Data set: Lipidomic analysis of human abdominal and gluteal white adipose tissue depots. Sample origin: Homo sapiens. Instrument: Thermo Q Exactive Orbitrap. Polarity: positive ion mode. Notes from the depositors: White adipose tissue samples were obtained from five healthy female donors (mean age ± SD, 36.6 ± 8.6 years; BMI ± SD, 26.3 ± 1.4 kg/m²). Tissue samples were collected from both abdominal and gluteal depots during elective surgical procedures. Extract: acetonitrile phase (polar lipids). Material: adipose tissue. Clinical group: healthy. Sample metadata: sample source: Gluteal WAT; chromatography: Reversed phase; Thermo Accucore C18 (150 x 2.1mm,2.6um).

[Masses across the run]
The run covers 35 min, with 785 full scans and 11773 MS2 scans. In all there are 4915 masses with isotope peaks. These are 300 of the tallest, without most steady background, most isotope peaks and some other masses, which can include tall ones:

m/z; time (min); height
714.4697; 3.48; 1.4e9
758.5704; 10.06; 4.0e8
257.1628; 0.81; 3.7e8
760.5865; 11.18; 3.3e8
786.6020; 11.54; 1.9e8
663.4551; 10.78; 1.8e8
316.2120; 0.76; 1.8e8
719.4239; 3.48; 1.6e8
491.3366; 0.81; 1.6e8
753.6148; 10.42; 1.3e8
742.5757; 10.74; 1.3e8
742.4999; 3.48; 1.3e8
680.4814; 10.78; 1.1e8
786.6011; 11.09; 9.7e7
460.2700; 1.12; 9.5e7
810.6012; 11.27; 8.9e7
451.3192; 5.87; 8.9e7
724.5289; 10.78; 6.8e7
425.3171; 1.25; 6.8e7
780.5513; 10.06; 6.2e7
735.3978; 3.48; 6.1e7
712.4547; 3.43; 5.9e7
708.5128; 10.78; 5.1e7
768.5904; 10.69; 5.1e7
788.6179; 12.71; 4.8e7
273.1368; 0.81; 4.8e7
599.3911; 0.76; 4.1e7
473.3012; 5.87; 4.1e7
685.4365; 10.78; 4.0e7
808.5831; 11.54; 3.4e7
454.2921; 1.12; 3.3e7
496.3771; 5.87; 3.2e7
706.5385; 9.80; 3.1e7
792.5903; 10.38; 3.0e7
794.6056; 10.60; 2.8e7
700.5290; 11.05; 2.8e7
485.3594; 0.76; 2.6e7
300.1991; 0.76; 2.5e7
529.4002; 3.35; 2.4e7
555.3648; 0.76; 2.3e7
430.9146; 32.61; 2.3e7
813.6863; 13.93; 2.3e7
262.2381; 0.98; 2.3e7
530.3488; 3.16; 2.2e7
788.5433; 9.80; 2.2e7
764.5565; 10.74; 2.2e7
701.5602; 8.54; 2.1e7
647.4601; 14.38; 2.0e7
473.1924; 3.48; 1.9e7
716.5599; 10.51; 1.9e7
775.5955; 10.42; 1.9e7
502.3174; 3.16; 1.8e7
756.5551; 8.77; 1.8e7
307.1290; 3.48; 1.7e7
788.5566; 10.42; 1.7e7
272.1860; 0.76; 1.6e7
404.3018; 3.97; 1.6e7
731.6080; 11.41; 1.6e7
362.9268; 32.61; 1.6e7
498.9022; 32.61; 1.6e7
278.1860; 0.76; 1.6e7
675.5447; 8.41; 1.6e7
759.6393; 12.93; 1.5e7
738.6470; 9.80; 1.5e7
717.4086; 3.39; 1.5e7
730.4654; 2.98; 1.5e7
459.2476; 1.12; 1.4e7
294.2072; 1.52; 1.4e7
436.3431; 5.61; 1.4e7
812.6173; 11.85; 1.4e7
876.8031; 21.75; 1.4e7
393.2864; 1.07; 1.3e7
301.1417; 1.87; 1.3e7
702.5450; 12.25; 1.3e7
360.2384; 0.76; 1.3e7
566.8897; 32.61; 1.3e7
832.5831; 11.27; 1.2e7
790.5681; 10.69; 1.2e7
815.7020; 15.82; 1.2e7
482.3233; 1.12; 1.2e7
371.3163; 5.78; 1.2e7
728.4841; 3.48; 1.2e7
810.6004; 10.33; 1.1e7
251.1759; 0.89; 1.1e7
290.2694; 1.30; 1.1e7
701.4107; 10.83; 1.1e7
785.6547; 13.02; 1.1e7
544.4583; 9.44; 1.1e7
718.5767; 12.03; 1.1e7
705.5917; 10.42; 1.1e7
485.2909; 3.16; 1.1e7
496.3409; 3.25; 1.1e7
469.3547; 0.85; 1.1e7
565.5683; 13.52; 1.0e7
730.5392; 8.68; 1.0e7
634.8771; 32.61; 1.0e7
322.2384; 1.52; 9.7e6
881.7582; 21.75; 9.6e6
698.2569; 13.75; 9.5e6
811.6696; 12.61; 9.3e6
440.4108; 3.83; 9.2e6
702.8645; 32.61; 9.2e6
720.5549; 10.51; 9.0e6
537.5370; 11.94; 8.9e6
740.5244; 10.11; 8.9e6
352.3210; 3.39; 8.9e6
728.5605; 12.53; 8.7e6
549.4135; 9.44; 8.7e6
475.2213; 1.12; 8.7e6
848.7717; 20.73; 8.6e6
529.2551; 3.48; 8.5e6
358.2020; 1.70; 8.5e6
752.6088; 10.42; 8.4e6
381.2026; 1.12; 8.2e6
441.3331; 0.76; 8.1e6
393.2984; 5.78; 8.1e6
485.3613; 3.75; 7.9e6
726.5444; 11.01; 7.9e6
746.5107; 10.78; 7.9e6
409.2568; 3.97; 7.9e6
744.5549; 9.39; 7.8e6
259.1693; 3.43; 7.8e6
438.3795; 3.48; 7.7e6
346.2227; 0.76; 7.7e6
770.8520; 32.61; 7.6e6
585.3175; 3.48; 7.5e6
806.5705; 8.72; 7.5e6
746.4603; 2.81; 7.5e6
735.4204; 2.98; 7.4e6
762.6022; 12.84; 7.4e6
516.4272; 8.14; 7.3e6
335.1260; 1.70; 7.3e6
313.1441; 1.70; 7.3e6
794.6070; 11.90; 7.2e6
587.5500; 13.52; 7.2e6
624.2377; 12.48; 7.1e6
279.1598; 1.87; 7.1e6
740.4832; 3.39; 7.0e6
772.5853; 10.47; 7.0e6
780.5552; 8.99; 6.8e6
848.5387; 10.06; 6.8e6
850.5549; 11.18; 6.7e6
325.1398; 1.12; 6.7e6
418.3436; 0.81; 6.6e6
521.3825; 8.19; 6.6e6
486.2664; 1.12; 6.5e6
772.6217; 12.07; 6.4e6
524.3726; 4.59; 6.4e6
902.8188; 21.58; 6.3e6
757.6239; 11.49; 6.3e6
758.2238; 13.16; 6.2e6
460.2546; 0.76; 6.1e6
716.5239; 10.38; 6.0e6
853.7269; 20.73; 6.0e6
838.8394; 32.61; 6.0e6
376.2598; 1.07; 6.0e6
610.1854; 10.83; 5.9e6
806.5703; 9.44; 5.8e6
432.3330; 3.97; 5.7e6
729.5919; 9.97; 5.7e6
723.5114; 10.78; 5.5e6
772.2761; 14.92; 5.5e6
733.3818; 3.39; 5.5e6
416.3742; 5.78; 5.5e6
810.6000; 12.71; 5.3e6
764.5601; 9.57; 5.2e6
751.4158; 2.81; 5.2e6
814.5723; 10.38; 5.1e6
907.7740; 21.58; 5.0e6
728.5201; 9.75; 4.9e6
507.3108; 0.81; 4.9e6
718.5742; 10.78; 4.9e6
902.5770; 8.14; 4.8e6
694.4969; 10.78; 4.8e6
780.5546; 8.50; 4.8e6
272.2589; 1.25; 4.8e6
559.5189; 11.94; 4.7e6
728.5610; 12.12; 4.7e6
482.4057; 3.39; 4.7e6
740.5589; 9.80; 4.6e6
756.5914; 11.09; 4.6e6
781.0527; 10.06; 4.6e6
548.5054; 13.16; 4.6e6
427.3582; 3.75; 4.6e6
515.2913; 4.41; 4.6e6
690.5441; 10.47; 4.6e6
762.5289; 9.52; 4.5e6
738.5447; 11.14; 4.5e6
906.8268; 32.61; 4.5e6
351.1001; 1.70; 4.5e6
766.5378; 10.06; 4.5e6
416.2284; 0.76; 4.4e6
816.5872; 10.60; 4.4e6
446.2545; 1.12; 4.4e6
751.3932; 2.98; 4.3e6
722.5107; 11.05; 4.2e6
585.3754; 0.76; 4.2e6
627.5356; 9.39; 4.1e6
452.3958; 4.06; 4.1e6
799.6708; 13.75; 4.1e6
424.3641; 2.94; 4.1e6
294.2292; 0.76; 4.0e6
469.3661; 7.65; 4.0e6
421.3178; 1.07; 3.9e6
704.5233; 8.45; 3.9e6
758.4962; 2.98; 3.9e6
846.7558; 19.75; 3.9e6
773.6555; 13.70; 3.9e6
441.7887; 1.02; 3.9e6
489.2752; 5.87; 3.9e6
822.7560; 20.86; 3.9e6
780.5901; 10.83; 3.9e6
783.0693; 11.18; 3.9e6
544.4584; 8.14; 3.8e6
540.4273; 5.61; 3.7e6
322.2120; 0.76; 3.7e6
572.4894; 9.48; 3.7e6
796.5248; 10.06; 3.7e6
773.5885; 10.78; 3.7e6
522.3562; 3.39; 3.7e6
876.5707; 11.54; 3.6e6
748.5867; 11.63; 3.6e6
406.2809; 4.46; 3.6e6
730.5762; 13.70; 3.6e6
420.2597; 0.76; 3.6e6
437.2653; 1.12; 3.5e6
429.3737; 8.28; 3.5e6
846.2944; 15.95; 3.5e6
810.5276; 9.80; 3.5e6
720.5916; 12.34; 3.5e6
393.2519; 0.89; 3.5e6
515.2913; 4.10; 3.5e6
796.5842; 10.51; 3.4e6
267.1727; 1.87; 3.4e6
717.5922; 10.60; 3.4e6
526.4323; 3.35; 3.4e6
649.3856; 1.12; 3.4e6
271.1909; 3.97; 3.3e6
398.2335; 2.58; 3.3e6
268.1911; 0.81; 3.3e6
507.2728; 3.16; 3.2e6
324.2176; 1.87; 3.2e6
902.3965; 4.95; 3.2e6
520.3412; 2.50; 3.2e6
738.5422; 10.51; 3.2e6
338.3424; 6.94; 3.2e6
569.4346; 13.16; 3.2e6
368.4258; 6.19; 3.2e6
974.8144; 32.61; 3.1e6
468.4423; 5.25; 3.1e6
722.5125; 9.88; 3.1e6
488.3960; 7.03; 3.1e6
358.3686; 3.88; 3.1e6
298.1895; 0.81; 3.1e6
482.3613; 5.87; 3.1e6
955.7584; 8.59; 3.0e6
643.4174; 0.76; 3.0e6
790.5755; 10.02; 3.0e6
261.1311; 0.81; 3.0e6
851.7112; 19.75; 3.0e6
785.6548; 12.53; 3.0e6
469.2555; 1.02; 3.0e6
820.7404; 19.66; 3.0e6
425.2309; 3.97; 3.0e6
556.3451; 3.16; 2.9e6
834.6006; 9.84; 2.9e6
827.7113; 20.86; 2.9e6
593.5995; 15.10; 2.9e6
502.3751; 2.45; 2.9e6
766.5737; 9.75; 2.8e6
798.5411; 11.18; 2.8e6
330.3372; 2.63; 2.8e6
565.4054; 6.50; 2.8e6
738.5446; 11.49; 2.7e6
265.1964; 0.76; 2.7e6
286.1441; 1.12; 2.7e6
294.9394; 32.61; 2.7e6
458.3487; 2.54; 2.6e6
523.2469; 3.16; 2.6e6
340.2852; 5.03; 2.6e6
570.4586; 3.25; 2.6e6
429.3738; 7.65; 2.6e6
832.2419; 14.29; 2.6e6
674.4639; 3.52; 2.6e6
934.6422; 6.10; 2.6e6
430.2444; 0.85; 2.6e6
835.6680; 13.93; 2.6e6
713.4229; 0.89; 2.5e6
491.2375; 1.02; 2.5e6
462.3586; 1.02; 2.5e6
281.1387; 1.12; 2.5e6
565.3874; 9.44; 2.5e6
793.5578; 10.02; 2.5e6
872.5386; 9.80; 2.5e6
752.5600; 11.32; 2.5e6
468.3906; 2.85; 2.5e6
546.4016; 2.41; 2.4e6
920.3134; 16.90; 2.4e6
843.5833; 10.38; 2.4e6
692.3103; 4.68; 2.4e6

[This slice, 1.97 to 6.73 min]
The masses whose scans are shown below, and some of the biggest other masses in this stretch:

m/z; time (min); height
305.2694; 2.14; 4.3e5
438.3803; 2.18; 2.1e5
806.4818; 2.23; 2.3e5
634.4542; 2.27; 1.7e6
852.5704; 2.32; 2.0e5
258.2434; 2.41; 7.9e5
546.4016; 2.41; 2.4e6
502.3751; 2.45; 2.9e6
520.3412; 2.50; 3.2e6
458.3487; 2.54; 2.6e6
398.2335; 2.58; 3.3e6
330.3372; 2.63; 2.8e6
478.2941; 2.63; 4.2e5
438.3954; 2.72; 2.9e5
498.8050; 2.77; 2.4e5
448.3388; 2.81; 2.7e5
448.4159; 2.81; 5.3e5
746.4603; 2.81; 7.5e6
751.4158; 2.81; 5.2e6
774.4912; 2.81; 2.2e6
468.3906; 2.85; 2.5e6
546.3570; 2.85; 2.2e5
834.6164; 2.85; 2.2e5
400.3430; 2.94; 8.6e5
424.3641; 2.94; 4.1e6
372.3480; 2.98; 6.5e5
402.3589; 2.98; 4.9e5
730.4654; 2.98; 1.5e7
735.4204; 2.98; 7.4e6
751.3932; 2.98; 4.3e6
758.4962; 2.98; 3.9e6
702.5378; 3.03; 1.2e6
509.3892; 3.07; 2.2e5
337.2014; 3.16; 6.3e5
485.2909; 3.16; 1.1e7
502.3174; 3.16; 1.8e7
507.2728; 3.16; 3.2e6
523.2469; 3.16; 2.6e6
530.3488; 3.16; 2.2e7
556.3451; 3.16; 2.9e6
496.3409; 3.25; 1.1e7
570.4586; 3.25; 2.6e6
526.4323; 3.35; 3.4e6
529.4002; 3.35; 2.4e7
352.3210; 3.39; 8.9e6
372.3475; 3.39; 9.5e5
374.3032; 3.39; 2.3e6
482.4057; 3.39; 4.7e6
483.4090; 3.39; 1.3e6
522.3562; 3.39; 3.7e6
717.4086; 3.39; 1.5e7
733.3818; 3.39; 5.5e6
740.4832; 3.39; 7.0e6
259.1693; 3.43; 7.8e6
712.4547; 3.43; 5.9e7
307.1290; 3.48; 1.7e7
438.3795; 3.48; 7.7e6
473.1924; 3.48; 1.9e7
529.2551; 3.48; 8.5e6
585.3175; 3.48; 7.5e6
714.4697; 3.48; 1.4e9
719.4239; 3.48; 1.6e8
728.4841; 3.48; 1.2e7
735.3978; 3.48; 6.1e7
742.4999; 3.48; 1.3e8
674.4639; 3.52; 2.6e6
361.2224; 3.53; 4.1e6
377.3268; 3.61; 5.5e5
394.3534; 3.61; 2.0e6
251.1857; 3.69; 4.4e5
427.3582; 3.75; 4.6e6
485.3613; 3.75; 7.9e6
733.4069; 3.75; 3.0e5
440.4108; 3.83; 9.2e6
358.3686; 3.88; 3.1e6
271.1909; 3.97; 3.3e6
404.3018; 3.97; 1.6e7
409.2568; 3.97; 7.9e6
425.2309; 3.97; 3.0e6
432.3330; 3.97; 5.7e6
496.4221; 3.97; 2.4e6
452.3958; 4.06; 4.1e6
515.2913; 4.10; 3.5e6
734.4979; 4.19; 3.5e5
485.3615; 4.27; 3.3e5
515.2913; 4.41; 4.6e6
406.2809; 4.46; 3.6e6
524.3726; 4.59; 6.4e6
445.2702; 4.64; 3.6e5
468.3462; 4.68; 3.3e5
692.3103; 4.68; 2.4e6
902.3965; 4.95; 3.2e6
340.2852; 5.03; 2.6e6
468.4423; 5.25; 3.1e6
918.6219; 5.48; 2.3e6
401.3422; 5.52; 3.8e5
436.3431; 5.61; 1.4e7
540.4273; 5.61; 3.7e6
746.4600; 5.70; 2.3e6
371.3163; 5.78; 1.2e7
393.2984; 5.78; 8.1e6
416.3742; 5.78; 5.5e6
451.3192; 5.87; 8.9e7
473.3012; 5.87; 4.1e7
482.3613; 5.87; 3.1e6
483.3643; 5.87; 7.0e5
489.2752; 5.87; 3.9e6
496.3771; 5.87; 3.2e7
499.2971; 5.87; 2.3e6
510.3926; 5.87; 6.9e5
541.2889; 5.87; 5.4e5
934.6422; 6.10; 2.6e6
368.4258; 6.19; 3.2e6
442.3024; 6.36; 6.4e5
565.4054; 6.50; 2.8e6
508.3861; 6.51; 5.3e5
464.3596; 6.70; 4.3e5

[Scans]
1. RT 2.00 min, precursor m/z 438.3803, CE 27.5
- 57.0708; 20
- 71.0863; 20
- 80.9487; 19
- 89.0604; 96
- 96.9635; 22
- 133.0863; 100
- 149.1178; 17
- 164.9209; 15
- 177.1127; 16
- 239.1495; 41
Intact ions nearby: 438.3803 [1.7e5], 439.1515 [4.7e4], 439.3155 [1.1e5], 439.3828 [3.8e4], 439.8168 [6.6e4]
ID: C23H52NO6+; most likely C23H48O6 as [M+NH4]+. No structure assigned.
Peak assignments:
239.1495 C10H23O6+
149.1178 C7H17O3+
71.0863 C5H11+
57.0708 C4H9+

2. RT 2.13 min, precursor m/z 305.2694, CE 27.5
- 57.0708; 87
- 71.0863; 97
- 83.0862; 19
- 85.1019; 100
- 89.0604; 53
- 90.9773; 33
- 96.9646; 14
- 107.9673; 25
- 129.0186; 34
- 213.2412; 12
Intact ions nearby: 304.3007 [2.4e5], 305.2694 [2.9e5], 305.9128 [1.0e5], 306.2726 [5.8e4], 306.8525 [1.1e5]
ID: C17H37O4+; most likely C17H36O4 as [M+H]+. No structure assigned.
Peak assignments:
85.1019 C6H13+
83.0862 C6H11+
71.0863 C5H11+
57.0708 C4H9+

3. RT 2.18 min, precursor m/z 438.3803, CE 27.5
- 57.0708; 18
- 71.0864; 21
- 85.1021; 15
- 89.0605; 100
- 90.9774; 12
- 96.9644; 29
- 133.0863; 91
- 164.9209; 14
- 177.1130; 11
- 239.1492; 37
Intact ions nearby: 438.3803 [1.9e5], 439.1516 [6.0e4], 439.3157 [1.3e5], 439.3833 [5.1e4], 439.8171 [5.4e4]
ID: C23H52NO6+; most likely C23H48O6 as [M+NH4]+. No structure assigned. Class: Organooxygen compounds.
Peak assignments:
239.1492 C10H23O6+
85.1021 C6H13+
71.0864 C5H11+
57.0708 C4H9+

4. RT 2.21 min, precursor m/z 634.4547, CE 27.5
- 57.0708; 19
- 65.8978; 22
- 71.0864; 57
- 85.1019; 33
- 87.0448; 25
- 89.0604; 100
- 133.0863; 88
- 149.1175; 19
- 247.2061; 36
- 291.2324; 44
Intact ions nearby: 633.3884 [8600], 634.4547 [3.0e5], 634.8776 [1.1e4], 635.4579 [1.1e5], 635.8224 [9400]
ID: Tentatively Nonoxynol-9, CCCCCCCCCc1ccc(OCCOCCOCCOCCOCCOCCOCCOCCOCCO)cc1 (C33H60O10, [M+NH4]+).
Peak assignments:
291.2324 C19H31O2+
247.2061 C17H27O+
149.1175 C7H17O3+
133.0863 C6H13O3+
89.0604 C4H9O2+
87.0448 C4H7O2+
85.1019 C6H13+
71.0864 C5H11+
57.0708 C4H9+
Candidates for C33H60O10 [M+NH4]+, with the chance of each:
0.52 Nonoxynol-9, CCCCCCCCCc1ccc(OCCOCCOCCOCCOCCOCCOCCOCCOCCO)cc1
0.08 CCCCCCC(C)(C)c1ccc(OCCOCCOCCOCCOCCOCCOCCOCCOCCO)cc1
0.06 CCC(C)CC(C)(CC)c1ccc(OCCOCCOCCOCCOCCOCCOCCOCCOCCO)cc1
0.06 CCC(C)CCC(CC)c1ccc(OCCOCCOCCOCCOCCOCCOCCOCCOCCO)cc1
0.28 none of these

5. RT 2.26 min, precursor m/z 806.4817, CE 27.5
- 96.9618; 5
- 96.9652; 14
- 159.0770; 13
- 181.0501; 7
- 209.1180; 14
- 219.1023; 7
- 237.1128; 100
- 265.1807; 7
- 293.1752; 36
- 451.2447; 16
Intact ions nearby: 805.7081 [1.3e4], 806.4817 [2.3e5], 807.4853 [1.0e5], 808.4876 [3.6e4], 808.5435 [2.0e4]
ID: By mass alone: 159.0770 C6H11N2O3+. No formula scored well. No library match.

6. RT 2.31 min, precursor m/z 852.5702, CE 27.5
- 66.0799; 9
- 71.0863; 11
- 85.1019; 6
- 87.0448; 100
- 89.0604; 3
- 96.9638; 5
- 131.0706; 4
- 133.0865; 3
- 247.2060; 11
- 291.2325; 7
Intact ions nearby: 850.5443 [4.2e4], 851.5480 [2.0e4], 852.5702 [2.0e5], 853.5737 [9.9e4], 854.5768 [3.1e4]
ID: C43H82NO15+; most likely C43H78O15 as [M+NH4]+. No structure assigned.
Peak assignments:
291.2325 C19H31O2+
247.2060 C17H27O+
87.0448 C4H7O2+
85.1019 C6H13+
71.0863 C5H11+
Candidates for C43H78O15 [M+NH4]+, with the chance of each:
0.19 CCCCCCCCCc1ccc(OCCOCCOCCOCCOCCOCCOCCOCCOCCOCCOCCOCCOCCOC(C)=O)cc1 (in silico)
0.03 CCCCCCCCCc1ccc(OCCOCCOCCOCCOCCOCCOCCOCCOCCOCCOCCOCCOCCC(=O)OC)cc1
0.78 none of these

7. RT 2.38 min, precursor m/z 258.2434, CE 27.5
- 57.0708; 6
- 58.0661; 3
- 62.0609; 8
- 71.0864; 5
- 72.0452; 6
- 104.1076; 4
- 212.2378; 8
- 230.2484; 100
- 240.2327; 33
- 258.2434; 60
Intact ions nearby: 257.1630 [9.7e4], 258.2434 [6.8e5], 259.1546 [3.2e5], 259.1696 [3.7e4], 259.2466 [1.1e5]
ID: C15H32NO2+; most likely C15H31NO2 as [M+H]+. No structure assigned.
Peak assignments:
258.2434 C15H32NO2+ precursor
240.2327 C15H30NO+ loss of H2O
230.2484 C14H32NO+ loss of CO
212.2378 C14H30N+ loss of CH2O2
72.0452 C3H6NO+
71.0864 C5H11+
62.0609 C2H8NO+
57.0708 C4H9+
Candidates for C15H31NO2 [M+H]+, with the chance of each:
0.20 CCCCCCCCCCCCN(C=O)CCO (in silico)
0.80 none of these

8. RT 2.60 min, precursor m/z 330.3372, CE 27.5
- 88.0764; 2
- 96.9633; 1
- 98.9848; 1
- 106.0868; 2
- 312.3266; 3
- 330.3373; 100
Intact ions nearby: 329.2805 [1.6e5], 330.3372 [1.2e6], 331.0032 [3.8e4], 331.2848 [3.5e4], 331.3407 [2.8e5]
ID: The ion is C20H44NO2+.
Peak assignments:
330.3373 C20H44NO2+ precursor
312.3266 C20H42NO+ loss of H2O

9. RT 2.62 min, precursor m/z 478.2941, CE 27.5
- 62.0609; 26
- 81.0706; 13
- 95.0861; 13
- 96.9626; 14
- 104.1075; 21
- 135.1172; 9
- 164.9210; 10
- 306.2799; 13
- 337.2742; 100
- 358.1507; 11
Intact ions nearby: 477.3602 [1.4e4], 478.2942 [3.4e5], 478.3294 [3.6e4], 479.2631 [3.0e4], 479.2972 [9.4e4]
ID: The ion is C23H45NO7P+.
Peak assignments:
337.2742 C21H37O3+
306.2799 C20H36NO+
135.1172 C10H15+
104.1075 C5H14NO+
95.0861 C7H11+
81.0706 C6H9+
62.0609 C2H8NO+

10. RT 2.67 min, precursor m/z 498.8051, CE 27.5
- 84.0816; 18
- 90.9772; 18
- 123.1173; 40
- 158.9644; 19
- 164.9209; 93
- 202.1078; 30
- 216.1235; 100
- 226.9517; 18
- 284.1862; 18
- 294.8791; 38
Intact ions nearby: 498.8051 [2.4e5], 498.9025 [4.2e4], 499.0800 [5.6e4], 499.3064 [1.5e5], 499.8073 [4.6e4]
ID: By mass alone: 123.1173 C9H15+, 84.0816 C5H10N+. No formula scored well. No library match.

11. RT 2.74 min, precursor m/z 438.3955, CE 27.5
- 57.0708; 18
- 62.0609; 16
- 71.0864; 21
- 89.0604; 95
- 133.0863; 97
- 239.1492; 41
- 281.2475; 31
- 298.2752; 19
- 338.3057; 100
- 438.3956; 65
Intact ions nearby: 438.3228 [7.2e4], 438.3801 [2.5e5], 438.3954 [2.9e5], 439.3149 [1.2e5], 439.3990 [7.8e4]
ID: Best ion formula, uncertain: C27H52NO3+. The call may need more than this one scan. The spectrum may be mixed.
Peak assignments:
438.3956 C27H52NO3+ precursor
338.3057 C21H40NO2+
298.2752 C18H36NO2+
281.2475 C18H33O2+
71.0864 C5H11+
62.0609 C2H8NO+
57.0708 C4H9+
Candidates for C27H51NO3 [M+H]+, with the chance of each:
0.13 CCCCCCCCCCCCCCCCCC(=O)NCC1(CC(=O)O)CCCCC1 (in silico)
0.87 none of these

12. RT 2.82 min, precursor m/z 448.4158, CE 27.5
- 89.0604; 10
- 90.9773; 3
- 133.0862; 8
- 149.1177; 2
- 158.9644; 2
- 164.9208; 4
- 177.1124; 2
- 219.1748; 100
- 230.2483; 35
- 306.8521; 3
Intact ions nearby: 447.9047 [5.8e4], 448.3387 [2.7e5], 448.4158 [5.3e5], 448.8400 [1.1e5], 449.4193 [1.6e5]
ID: The ion is C29H54NO2+.
Peak assignments:
230.2483 C14H32NO+
219.1748 C15H23O+

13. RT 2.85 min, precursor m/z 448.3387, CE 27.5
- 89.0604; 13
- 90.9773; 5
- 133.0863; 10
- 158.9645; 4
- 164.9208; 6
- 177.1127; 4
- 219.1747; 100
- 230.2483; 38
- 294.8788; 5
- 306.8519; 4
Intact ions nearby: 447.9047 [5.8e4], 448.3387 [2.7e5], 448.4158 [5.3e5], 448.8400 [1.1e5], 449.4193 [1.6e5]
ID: By mass alone: 133.0863 C6H13O3+, 89.0604 C4H9O2+. Ranked ion formulas (unconfirmed): C22H46N3O6+, score 0.08. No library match. The spectrum may be mixed.

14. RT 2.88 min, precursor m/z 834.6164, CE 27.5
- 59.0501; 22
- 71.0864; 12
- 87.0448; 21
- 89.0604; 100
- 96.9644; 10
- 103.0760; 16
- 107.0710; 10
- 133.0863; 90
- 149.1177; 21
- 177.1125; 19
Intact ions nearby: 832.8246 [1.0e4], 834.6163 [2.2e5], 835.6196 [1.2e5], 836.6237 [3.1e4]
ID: Tentatively CCCCCCCCCCCCCOCCOCCOCCOCCOCCOCCOCCOCCOCCOCCOCCOCCOCCOCCO or a related isomer (C41H84O15, [M+NH4]+). Class: Organooxygen compounds.
Peak assignments:
177.1125 C8H17O4+
149.1177 C7H17O3+
133.0863 C6H13O3+
107.0710 C4H11O3+
103.0760 C5H11O2+
89.0604 C4H9O2+
87.0448 C4H7O2+
71.0864 C5H11+
59.0501 C3H7O+
Candidates for C41H84O15 [M+NH4]+, with the chance of each:
0.41 CCCCCCCCCCCCCOCCOCCOCCOCCOCCOCCOCCOCCOCCOCCOCCOCCOCCOCCO
0.13 CC(C)CCCCCCCCCCOCCOCCOCCOCCOCCOCCOCCOCCOCCOCCOCCOCCOCCOCCO
0.46 none of these

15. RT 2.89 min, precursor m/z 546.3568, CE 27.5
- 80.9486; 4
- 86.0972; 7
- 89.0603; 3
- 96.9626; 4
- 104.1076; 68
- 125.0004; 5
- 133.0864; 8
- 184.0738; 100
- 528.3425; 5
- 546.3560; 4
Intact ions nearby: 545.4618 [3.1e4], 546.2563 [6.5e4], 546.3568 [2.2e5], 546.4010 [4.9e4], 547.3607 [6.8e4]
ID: LPC 20:3, C28H52NO7P, [M+H]+; lysophosphatidylcholine by its class-specific fragments. Double-bond position and branching are not determined.
Peak assignments:
546.3560 C28H53NO7P+ precursor
184.0738 C5H15NO4P+
125.0004 C2H6O4P+
104.1076 C5H14NO+
86.0972 C5H12N+

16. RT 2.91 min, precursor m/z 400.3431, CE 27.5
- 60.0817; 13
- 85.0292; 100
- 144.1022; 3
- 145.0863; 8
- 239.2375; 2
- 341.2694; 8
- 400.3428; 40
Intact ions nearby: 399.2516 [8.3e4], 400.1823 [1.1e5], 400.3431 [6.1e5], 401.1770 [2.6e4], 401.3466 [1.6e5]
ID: The ion is C23H46NO4+.
Peak assignments:
400.3428 C23H46NO4+ precursor
341.2694 C20H37O4+ loss of C3H9N
145.0863 C7H13O3+
85.0292 C4H5O2+
60.0817 C3H10N+

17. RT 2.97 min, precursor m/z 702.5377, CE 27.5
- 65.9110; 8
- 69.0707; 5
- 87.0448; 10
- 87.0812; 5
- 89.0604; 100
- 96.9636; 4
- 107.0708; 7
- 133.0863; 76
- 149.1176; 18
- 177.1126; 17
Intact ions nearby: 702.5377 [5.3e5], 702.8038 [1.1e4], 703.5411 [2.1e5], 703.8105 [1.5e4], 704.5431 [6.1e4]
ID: C35H76NO12+; most likely C35H72O12 as [M+NH4]+. No structure assigned.
Peak assignments:
177.1126 C8H17O4+
149.1176 C7H17O3+
133.0863 C6H13O3+
107.0708 C4H11O3+
89.0604 C4H9O2+
87.0812 C5H11O+
87.0448 C4H7O2+
69.0707 C5H9+

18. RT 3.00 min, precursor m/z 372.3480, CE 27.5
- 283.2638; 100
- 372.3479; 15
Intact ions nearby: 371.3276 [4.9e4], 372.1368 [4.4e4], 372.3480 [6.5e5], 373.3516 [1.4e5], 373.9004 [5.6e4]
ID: The ion is C22H46NO3+.
Peak assignments:
372.3479 C22H46NO3+ precursor
283.2638 C18H35O2+ loss of C4H11NO

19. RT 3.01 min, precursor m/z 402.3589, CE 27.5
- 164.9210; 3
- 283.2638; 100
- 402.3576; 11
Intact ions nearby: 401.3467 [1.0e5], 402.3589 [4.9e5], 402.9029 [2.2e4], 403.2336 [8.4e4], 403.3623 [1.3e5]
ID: Best ion formula, uncertain: C23H48NO4+.
Peak assignments:
402.3576 C23H48NO4+ precursor
283.2638 C18H35O2+
Candidates, with the chance of each:
0.05 2-hexadecanoyloxyethyl-bis(2-hydroxyethyl)-methylazanium, CCCCCCCCCCCCCCCC(=O)OCC[N+](C)(CCO)CCO as [M]+
0.04 CCCCCCCCCCCCCCCC(=O)OCCN(C)CCOCCO as [M+H]+ (in silico)
0.04 12-(oxan-2-yloxy)octadecanoic acid, CCCCCCC(CCCCCCCCCCC(=O)O)OC1CCCCO1 as [M+NH4]+
0.87 none of these

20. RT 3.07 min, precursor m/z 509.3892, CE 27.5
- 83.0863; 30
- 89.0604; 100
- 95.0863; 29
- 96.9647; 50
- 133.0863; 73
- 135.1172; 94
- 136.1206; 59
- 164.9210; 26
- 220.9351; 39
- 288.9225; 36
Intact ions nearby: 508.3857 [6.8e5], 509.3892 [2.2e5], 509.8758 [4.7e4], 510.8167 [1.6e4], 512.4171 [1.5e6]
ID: C26H54NO8+; most likely C26H50O8 as [M+NH4]+. No structure assigned. The selected precursor is its M+1 isotope peak.

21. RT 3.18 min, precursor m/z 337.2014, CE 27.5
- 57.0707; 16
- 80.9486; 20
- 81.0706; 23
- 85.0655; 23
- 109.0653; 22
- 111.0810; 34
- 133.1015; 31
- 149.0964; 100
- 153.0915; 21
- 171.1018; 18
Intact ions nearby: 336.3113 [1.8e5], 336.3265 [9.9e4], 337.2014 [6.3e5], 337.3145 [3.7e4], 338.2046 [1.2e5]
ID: C19H29O5+; most likely C19H28O5 as [M+H]+. No structure assigned.
Peak assignments:
171.1018 C9H15O3+
153.0915 C9H13O2+
149.0964 C10H13O+
133.1015 C10H13+
111.0810 C7H11O+
109.0653 C7H9O+
85.0655 C5H9O+
81.0706 C6H9+
57.0707 C4H9+

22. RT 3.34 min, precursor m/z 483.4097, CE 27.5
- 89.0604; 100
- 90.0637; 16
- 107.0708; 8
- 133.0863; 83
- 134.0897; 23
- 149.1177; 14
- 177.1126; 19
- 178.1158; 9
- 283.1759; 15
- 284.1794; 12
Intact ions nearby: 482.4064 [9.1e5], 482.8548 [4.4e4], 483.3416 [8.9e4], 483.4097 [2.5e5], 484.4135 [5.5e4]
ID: C25H56NO7+; most likely C25H52O7 as [M+NH4]+. No structure assigned. Class: Organooxygen compounds. The selected precursor is its M+1 isotope peak.

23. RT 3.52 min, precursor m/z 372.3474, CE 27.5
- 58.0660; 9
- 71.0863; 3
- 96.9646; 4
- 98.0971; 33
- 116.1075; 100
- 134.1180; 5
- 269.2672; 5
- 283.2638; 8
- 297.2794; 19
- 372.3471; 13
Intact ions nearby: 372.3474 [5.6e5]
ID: C22H46NO3+; most likely C22H45NO3 as [M+H]+. No structure assigned.
Peak assignments:
372.3471 C22H46NO3+ precursor
297.2794 C19H37O2+ loss of C3H9NO
283.2638 C18H35O2+ loss of C4H11NO
134.1180 C6H16NO2+
116.1075 C6H14NO+
98.0971 C6H12N+
58.0660 C3H8N+

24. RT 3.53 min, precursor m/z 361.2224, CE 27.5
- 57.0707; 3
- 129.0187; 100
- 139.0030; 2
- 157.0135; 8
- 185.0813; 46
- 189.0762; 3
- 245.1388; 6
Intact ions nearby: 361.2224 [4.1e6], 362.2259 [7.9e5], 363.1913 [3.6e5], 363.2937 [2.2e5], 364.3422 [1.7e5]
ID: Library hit: Tributyl citrate; C18H32O7; [M+H]+; CCCCOC(=O)CC(O)(CC(=O)OCCCC)C(=O)OCCCC. Regioisomers cannot be ruled out by MS2.
Peak assignments:
185.0813 C9H13O4+
157.0135 C6H5O5+
129.0187 C5H5O4+
57.0707 C4H9+ from *CCCC

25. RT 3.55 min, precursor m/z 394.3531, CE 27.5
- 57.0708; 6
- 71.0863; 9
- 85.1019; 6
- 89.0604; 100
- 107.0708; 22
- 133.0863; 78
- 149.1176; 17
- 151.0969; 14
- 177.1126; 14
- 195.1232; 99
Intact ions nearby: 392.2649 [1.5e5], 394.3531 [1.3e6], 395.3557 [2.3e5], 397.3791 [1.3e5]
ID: C21H48NO5+; most likely C21H44O5 as [M+NH4]+. No structure assigned.
Peak assignments:
195.1232 C8H19O5+
151.0969 C6H15O4+
149.1176 C7H17O3+
107.0708 C4H11O3+
85.1019 C6H13+
71.0863 C5H11+
57.0708 C4H9+
Candidates for C21H44O5 [M+NH4]+, with the chance of each:
0.09 2-[2-[2-(2-tridecoxyethoxy)ethoxy]ethoxy]ethanol, CCCCCCCCCCCCCOCCOCCOCCOCCO
0.06 2-[2-[2-(2-tridecan-7-yloxyethoxy)ethoxy]ethoxy]ethanol, CCCCCCC(CCCCCC)OCCOCCOCCOCCO
0.04 CCCCCCCCCCCC(C)OCCOCCOCCOCCO (in silico)
0.81 none of these

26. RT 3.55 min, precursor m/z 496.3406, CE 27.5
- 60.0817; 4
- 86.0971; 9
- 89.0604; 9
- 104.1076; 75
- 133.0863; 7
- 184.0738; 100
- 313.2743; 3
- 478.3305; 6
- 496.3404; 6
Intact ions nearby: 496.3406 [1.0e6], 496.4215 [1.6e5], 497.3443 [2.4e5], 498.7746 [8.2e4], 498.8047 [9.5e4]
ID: LPC 16:0, C24H50NO7P, [M+H]+; lysophosphatidylcholine by its class-specific fragments. The spectrum gives chain length, not branching or attachment site.
Peak assignments:
496.3404 C24H51NO7P+ precursor
478.3305 C24H49NO6P+ loss of H2O
184.0738 C5H15NO4P+
104.1076 C5H14NO+
86.0971 C5H12N+

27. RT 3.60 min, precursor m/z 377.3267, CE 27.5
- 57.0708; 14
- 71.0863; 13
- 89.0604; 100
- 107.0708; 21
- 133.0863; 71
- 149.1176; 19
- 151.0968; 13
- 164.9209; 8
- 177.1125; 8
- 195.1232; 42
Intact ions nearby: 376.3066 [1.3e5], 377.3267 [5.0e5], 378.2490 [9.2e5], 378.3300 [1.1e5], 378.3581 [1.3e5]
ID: Comes out with scan 25, and the two masses fit one molecule, C21H44O5, as [M+NH4]+ there and [M+H]+ here. Tentatively 2-[2-[2-(2-tridecoxyethoxy)ethoxy]ethoxy]ethanol, CCCCCCCCCCCCCOCCOCCOCCOCCO or a related isomer (C21H44O5, [M+H]+). Class: Organooxygen compounds.
Peak assignments:
195.1232 C8H19O5+
151.0968 C6H15O4+
149.1176 C7H17O3+
107.0708 C4H11O3+
71.0863 C5H11+
57.0708 C4H9+

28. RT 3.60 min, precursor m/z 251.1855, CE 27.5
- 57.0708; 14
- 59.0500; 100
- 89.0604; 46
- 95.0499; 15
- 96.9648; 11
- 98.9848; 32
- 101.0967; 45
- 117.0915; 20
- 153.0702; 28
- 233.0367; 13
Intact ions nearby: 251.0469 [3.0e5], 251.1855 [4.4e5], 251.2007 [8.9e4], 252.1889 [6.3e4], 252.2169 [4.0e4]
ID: C12H27O5+; most likely C12H26O5 as [M+H]+. No structure assigned.
Peak assignments:
117.0915 C6H13O2+
101.0967 C6H13O+
95.0499 C6H7O+
89.0604 C4H9O2+
59.0500 C3H7O+
57.0708 C4H9+

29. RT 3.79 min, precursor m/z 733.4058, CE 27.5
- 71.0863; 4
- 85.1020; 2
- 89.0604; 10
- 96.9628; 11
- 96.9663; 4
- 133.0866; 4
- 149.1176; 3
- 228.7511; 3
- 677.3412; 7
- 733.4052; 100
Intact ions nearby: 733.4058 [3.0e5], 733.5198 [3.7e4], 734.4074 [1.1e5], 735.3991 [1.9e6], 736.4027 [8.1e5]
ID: By mass alone: 149.1176 C7H17O3+, 133.0866 C6H13O3+, 89.0604 C4H9O2+, 85.1020 C6H13+, 71.0863 C5H11+. No formula scored well. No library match.

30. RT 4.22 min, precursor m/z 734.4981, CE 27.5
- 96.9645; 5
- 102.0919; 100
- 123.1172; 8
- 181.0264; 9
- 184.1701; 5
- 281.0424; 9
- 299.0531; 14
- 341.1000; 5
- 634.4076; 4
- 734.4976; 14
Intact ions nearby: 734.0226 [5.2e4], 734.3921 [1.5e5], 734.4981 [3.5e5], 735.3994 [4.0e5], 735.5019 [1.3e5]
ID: Best ion formula, uncertain: C38H73NO10P+.
Peak assignments:
734.4976 C38H73NO10P+ precursor
341.1000 C12H22O9P+
299.0531 C9H16O9P+
281.0424 C9H14O8P+
184.1701 C11H22NO+
181.0264 C5H10O5P+
123.1172 C9H15+
102.0919 C5H12NO+

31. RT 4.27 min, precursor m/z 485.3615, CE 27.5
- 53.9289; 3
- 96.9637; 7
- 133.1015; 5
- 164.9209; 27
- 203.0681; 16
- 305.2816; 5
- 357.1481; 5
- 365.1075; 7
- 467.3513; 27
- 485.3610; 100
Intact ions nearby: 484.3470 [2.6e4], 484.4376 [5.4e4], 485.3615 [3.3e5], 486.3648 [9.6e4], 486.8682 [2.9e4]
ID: Best ion formula, uncertain: C29H50NaO4+.

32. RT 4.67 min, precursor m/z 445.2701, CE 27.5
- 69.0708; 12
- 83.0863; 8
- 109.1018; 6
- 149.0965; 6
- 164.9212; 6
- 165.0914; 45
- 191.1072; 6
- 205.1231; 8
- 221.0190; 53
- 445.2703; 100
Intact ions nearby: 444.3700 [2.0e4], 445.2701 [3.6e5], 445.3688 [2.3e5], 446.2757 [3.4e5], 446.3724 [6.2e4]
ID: By mass alone: 149.0965 C10H13O+, 109.1018 C8H13+, 83.0863 C6H11+. No formula scored well. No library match.

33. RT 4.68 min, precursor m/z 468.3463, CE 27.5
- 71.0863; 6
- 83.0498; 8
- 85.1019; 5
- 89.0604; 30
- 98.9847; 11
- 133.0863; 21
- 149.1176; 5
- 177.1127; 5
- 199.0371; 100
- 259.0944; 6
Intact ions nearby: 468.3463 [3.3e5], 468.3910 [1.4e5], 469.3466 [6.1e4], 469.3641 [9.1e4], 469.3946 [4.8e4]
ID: C25H51KNO4+; most likely C25H51NO4 as [M+K]+. No structure assigned. Another ion of the same compound would help confirm this.
Peak assignments:
199.0371 C7H12KO4+
149.1176 C7H17O3+
98.9847 C2H4KO2+
85.1019 C6H13+
83.0498 C5H7O+
71.0863 C5H11+

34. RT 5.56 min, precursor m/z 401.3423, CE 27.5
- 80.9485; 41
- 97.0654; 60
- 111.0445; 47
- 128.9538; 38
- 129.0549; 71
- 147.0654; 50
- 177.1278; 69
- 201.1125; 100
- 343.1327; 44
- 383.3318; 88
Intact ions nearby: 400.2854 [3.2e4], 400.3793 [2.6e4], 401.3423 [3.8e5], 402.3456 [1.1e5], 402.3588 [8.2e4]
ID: C27H45O2+; most likely C27H44O2 as [M+H]+. No structure assigned.
Peak assignments:
383.3318 C27H43O+ loss of H2O
177.1278 C12H17O+
111.0445 C6H7O2+
97.0654 C6H9O+
Candidates for C27H44O2 [M+H]+, with the chance of each:
0.18 7-alpha-hydroxy-4-cholesten-3-one, CC(C)CCCC(C)C1CCC2C3C(O)CC4=CC(=O)CCC4(C)C3CCC12C
0.10 CC(C)CCCC(C)C1CCC2C3C(O)CC4=CCC(=O)CC4(C)C3CCC12C
0.08 CC(C)CCCC(C)C1CC(O)C2C3CC=C4CC(=O)CCC4(C)C3CCC12C
0.06 CC(C)CCCC(C)C1CCC2C3CC(O)C4=CC(O)=CCC4(C)C3CCC12C
0.58 none of these

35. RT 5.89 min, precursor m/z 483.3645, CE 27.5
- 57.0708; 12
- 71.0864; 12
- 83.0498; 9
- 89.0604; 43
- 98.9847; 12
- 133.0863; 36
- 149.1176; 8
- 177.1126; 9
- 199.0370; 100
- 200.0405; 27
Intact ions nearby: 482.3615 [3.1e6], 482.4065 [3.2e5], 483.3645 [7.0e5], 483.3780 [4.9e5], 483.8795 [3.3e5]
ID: By mass alone: 149.1176 C7H17O3+, 133.0863 C6H13O3+, 89.0604 C4H9O2+, 83.0498 C5H7O+. No formula scored well. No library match.

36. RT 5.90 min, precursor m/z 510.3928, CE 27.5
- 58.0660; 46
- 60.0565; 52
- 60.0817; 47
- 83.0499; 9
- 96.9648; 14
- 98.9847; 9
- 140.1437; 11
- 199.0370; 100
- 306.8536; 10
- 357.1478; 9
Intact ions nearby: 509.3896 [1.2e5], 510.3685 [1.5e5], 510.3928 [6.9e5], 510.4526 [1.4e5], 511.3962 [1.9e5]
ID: Best ion formula, uncertain: C26H57NO6P+.
Peak assignments:
199.0370 C5H12O6P+
140.1437 C9H18N+
98.9847 H4O4P+
83.0499 C5H7O+
60.0817 C3H10N+
58.0660 C3H8N+

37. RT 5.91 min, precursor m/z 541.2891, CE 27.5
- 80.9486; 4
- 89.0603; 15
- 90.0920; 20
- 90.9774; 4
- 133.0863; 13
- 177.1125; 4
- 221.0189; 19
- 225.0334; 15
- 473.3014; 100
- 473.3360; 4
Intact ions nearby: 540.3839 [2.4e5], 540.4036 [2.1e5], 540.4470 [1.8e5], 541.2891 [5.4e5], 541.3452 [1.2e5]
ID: By mass alone: 133.0863 C6H13O3+, 90.0920 C4H12NO+, 89.0603 C4H9O2+. No formula scored well. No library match.

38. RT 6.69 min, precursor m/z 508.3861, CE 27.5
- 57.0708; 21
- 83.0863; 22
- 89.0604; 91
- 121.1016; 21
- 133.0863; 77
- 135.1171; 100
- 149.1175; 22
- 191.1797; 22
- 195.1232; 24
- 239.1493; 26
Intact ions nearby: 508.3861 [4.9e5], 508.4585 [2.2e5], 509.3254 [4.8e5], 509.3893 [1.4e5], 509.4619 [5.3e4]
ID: C26H54NO8+; most likely C26H50O8 as [M+NH4]+. No structure assigned.
Peak assignments:
239.1493 C10H23O6+
195.1232 C8H19O5+
191.1797 C14H23+
149.1175 C7H17O3+
135.1171 C10H15+
133.0863 C6H13O3+
121.1016 C9H13+
89.0604 C4H9O2+
83.0863 C6H11+
57.0708 C4H9+

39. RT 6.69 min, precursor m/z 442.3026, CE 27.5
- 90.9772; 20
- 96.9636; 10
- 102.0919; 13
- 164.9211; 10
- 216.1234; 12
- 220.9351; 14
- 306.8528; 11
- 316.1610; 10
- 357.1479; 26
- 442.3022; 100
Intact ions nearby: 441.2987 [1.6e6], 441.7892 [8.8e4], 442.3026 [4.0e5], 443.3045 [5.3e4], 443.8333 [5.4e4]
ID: The ion is C26H42NaO4+. The selected precursor is its M+1 isotope peak.

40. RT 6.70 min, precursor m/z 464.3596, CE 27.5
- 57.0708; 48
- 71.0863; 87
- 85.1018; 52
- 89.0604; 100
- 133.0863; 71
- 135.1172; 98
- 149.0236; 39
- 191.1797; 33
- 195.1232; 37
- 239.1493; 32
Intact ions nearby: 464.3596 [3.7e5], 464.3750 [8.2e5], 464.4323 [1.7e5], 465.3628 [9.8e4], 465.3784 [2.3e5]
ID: Best ion formula, uncertain: C24H50NO7+. The call may need more than this one scan. The spectrum may be mixed.
Peak assignments:
239.1493 C10H23O6+
195.1232 C8H19O5+
191.1797 C14H23+
149.0236 C8H5O3+
135.1172 C10H15+
85.1018 C6H13+
71.0863 C5H11+
57.0708 C4H9+
Candidates for C24H46O7 [M+NH4]+, with the chance of each:
0.48 Tetraethylene glycol di(2-ethylhexanoate), CCCCC(CC)C(=O)OCCOCCOCCOCCOC(=O)C(CC)CCCC
0.03 2-[2-[2-(2-octanoyloxyethoxy)ethoxy]ethoxy]ethyl octanoate, CCCCCCCC(=O)OCCOCCOCCOCCOC(=O)CCCCCCC
0.49 none of these

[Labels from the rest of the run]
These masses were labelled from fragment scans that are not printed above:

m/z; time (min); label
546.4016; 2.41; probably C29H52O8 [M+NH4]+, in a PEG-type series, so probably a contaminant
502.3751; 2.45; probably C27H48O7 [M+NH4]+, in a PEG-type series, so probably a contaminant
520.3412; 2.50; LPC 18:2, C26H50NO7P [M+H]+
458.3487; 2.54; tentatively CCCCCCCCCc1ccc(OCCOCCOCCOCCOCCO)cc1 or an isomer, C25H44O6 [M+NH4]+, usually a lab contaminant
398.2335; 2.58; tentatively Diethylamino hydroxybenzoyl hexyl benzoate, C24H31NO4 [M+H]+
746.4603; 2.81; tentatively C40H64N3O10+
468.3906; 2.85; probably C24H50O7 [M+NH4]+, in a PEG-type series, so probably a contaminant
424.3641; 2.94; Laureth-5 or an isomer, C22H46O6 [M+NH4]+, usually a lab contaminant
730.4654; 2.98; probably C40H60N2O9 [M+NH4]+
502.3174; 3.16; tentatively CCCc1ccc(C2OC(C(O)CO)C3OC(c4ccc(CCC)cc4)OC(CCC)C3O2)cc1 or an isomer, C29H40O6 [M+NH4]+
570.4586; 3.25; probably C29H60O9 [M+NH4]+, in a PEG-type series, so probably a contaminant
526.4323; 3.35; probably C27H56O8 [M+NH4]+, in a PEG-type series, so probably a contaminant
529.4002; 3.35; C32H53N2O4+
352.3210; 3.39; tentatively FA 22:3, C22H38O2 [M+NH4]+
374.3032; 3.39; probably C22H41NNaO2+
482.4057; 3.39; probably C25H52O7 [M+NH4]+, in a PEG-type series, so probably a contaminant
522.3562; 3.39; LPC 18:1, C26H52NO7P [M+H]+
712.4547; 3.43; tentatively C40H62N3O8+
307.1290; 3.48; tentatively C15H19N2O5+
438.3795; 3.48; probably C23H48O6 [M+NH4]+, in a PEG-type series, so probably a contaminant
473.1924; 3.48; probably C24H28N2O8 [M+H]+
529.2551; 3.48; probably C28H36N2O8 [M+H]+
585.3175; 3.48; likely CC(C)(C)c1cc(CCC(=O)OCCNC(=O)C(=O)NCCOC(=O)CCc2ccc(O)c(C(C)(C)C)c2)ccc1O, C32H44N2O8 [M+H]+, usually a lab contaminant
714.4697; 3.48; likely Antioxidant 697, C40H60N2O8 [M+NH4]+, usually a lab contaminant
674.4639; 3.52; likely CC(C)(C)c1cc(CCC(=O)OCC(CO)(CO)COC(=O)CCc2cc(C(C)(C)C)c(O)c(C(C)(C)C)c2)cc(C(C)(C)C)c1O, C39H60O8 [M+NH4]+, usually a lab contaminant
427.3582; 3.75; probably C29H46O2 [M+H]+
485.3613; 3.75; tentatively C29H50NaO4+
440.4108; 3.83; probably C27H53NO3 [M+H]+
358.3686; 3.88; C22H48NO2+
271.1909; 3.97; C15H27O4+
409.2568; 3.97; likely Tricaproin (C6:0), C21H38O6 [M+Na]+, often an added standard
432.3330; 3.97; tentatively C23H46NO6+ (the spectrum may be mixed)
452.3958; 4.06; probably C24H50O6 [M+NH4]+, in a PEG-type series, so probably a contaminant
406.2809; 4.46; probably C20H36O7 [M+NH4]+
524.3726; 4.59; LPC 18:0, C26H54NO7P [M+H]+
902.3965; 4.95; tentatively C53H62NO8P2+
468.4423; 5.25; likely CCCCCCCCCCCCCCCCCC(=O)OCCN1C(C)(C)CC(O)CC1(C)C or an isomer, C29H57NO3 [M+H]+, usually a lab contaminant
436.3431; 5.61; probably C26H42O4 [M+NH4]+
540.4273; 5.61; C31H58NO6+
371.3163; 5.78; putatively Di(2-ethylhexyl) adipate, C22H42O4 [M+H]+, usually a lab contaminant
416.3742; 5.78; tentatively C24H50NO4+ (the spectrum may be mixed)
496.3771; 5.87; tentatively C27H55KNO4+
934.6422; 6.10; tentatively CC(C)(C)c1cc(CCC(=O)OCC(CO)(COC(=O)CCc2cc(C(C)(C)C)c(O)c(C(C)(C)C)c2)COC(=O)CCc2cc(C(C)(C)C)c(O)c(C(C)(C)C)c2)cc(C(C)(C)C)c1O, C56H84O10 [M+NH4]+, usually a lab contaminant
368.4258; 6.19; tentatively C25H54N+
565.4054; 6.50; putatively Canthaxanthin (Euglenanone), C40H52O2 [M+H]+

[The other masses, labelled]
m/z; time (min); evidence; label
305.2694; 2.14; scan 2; probably C17H36O4 [M+H]+
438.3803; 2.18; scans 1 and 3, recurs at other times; probably C23H48O6 [M+NH4]+ (perhaps background, or a peak's tail)
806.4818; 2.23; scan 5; unknown
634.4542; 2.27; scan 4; tentatively Nonoxynol-9, C33H60O10 [M+NH4]+, usually a lab contaminant
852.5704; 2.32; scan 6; probably C43H78O15 [M+NH4]+
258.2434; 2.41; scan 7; probably C15H31NO2 [M+H]+
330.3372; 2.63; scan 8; C20H44NO2+
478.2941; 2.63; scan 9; C23H45NO7P+
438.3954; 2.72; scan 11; tentatively C27H52NO3+ (the spectrum may be mixed)
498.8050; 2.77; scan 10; unknown
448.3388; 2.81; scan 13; unknown
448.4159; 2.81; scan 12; C29H54NO2+
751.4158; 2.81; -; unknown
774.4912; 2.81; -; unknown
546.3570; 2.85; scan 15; LPC 20:3, C28H52NO7P [M+H]+
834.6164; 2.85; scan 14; tentatively CCCCCCCCCCCCCOCCOCCOCCOCCOCCOCCOCCOCCOCCOCCOCCOCCOCCOCCO or an isomer, C41H84O15 [M+NH4]+, usually a lab contaminant
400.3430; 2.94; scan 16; C23H46NO4+
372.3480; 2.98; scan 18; C22H46NO3+
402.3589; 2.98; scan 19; tentatively C23H48NO4+
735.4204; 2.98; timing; probably [M+Na]+ of the molecule that gives 730.4654 (C40H60N2O9)
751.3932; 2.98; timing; probably [M+K]+ of the molecule that gives 730.4654 (C40H60N2O9)
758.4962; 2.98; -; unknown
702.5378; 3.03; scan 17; probably C35H72O12 [M+NH4]+
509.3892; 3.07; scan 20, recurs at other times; perhaps an isotope peak of C26H54NO8+ (perhaps background, or a peak's tail)
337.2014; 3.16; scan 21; probably C19H28O5 [M+H]+
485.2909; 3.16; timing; probably [M+H]+ of the molecule that gives 502.3174 (C29H40O6)
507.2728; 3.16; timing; probably [M+Na]+ of the molecule that gives 502.3174 (C29H40O6)
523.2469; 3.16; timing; probably [M+K]+ of the molecule that gives 502.3174 (C29H40O6)
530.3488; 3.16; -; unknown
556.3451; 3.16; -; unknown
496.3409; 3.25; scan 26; LPC 16:0, C24H50NO7P [M+H]+
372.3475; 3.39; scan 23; probably C22H45NO3 [M+H]+
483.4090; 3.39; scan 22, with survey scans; probably an isotope peak of 482.4057
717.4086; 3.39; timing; probably [M+Na]+ of the molecule that gives 712.4547 (tentatively C40H58N2O8)
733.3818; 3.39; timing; probably [M+K]+ of the molecule that gives 712.4547 (tentatively C40H58N2O8)
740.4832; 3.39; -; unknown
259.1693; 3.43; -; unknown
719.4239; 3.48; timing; probably [M+Na]+ of the molecule that gives 714.4697 (likely Antioxidant 697), usually a lab contaminant
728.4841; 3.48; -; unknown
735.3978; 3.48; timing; probably [M+K]+ of the molecule that gives 714.4697 (likely Antioxidant 697), usually a lab contaminant
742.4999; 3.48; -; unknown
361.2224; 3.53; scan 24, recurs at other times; putatively Tributyl citrate, C18H32O7 [M+H]+, usually a lab contaminant (perhaps background, or a peak's tail)
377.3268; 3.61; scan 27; tentatively 2-[2-[2-(2-tridecoxyethoxy)ethoxy]ethoxy]ethanol or an isomer, C21H44O5 [M+H]+, usually a lab contaminant
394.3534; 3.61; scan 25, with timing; probably [M+NH4]+ of the molecule that gives 377.3268 (C21H44O5), usually a lab contaminant
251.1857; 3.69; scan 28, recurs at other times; probably C12H26O5 [M+H]+ (perhaps background, or a peak's tail)
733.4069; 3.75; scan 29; unknown
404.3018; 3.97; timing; probably [M+NH4]+ of the molecule that gives 409.2568 (likely Tricaproin (C6:0)), often an added standard
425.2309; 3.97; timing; probably [M+K]+ of the molecule that gives 409.2568 (likely Tricaproin (C6:0)), often an added standard
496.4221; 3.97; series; probably an ethoxylated polymer, one of a series with steps of C2H4O
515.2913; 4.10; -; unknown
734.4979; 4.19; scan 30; tentatively C38H73NO10P+
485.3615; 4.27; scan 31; tentatively C29H50NaO4+
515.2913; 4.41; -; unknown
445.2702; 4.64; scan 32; unknown
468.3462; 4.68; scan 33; probably C25H51NO4 [M+K]+
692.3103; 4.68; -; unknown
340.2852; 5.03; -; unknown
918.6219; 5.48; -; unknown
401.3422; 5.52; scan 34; probably C27H44O2 [M+H]+
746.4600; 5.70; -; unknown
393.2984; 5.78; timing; probably [M+Na]+ of the molecule that gives 371.3163 (putatively Di(2-ethylhexyl) adipate), usually a lab contaminant
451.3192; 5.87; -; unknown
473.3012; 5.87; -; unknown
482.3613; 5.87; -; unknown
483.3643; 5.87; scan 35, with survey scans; probably an isotope peak of 482.3613
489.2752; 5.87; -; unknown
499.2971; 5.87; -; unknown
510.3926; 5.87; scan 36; tentatively C26H57NO6P+
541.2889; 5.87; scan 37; unknown
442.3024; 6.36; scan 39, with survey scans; probably an isotope peak of 441.2986
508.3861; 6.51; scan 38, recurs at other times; probably C26H50O8 [M+NH4]+ (perhaps background, or a peak's tail)
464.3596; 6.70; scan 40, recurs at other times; tentatively C24H50NO7+ (the spectrum may be mixed) (perhaps background, or a peak's tail)

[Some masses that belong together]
- At 2.98 min, 3 masses probably come from one molecule, C40H60N2O9: 730.4654 [M+NH4]+, 735.4204 [M+Na]+ and 751.3932 [M+K]+.
- At 3.16 min, 4 masses probably come from one molecule, tentatively CCCc1ccc(C2OC(C(O)CO)C3OC(c4ccc(CCC)cc4)OC(CCC)C3O2)cc1 or an isomer (C29H40O6): 502.3174 [M+NH4]+, 485.2909 [M+H]+, 507.2728 [M+Na]+ and 523.2469 [M+K]+.
- At 3.43 min, 3 masses probably come from one molecule, C40H58N2O8: 712.4547 [M+NH4]+, 717.4086 [M+Na]+ and 733.3818 [M+K]+.
- At 3.48 min, 3 masses probably come from one molecule, likely Antioxidant 697 (C40H60N2O8), usually a lab contaminant: 714.4697 [M+NH4]+, 719.4239 [M+Na]+ and 735.3978 [M+K]+.
- At 3.61 min, 2 masses probably come from one molecule, tentatively 2-[2-[2-(2-tridecoxyethoxy)ethoxy]ethoxy]ethanol or an isomer (C21H44O5), usually a lab contaminant: 377.3268 [M+H]+ and 394.3534 [M+NH4]+.
- At 3.97 min, 3 masses probably come from one molecule, likely Tricaproin (C6:0) (C21H38O6), often an added standard: 409.2568 [M+Na]+, 404.3018 [M+NH4]+ and 425.2309 [M+K]+.
- At 5.78 min, 2 masses probably come from one molecule, putatively Di(2-ethylhexyl) adipate (C22H42O4), usually a lab contaminant: 371.3163 [M+H]+ and 393.2984 [M+Na]+.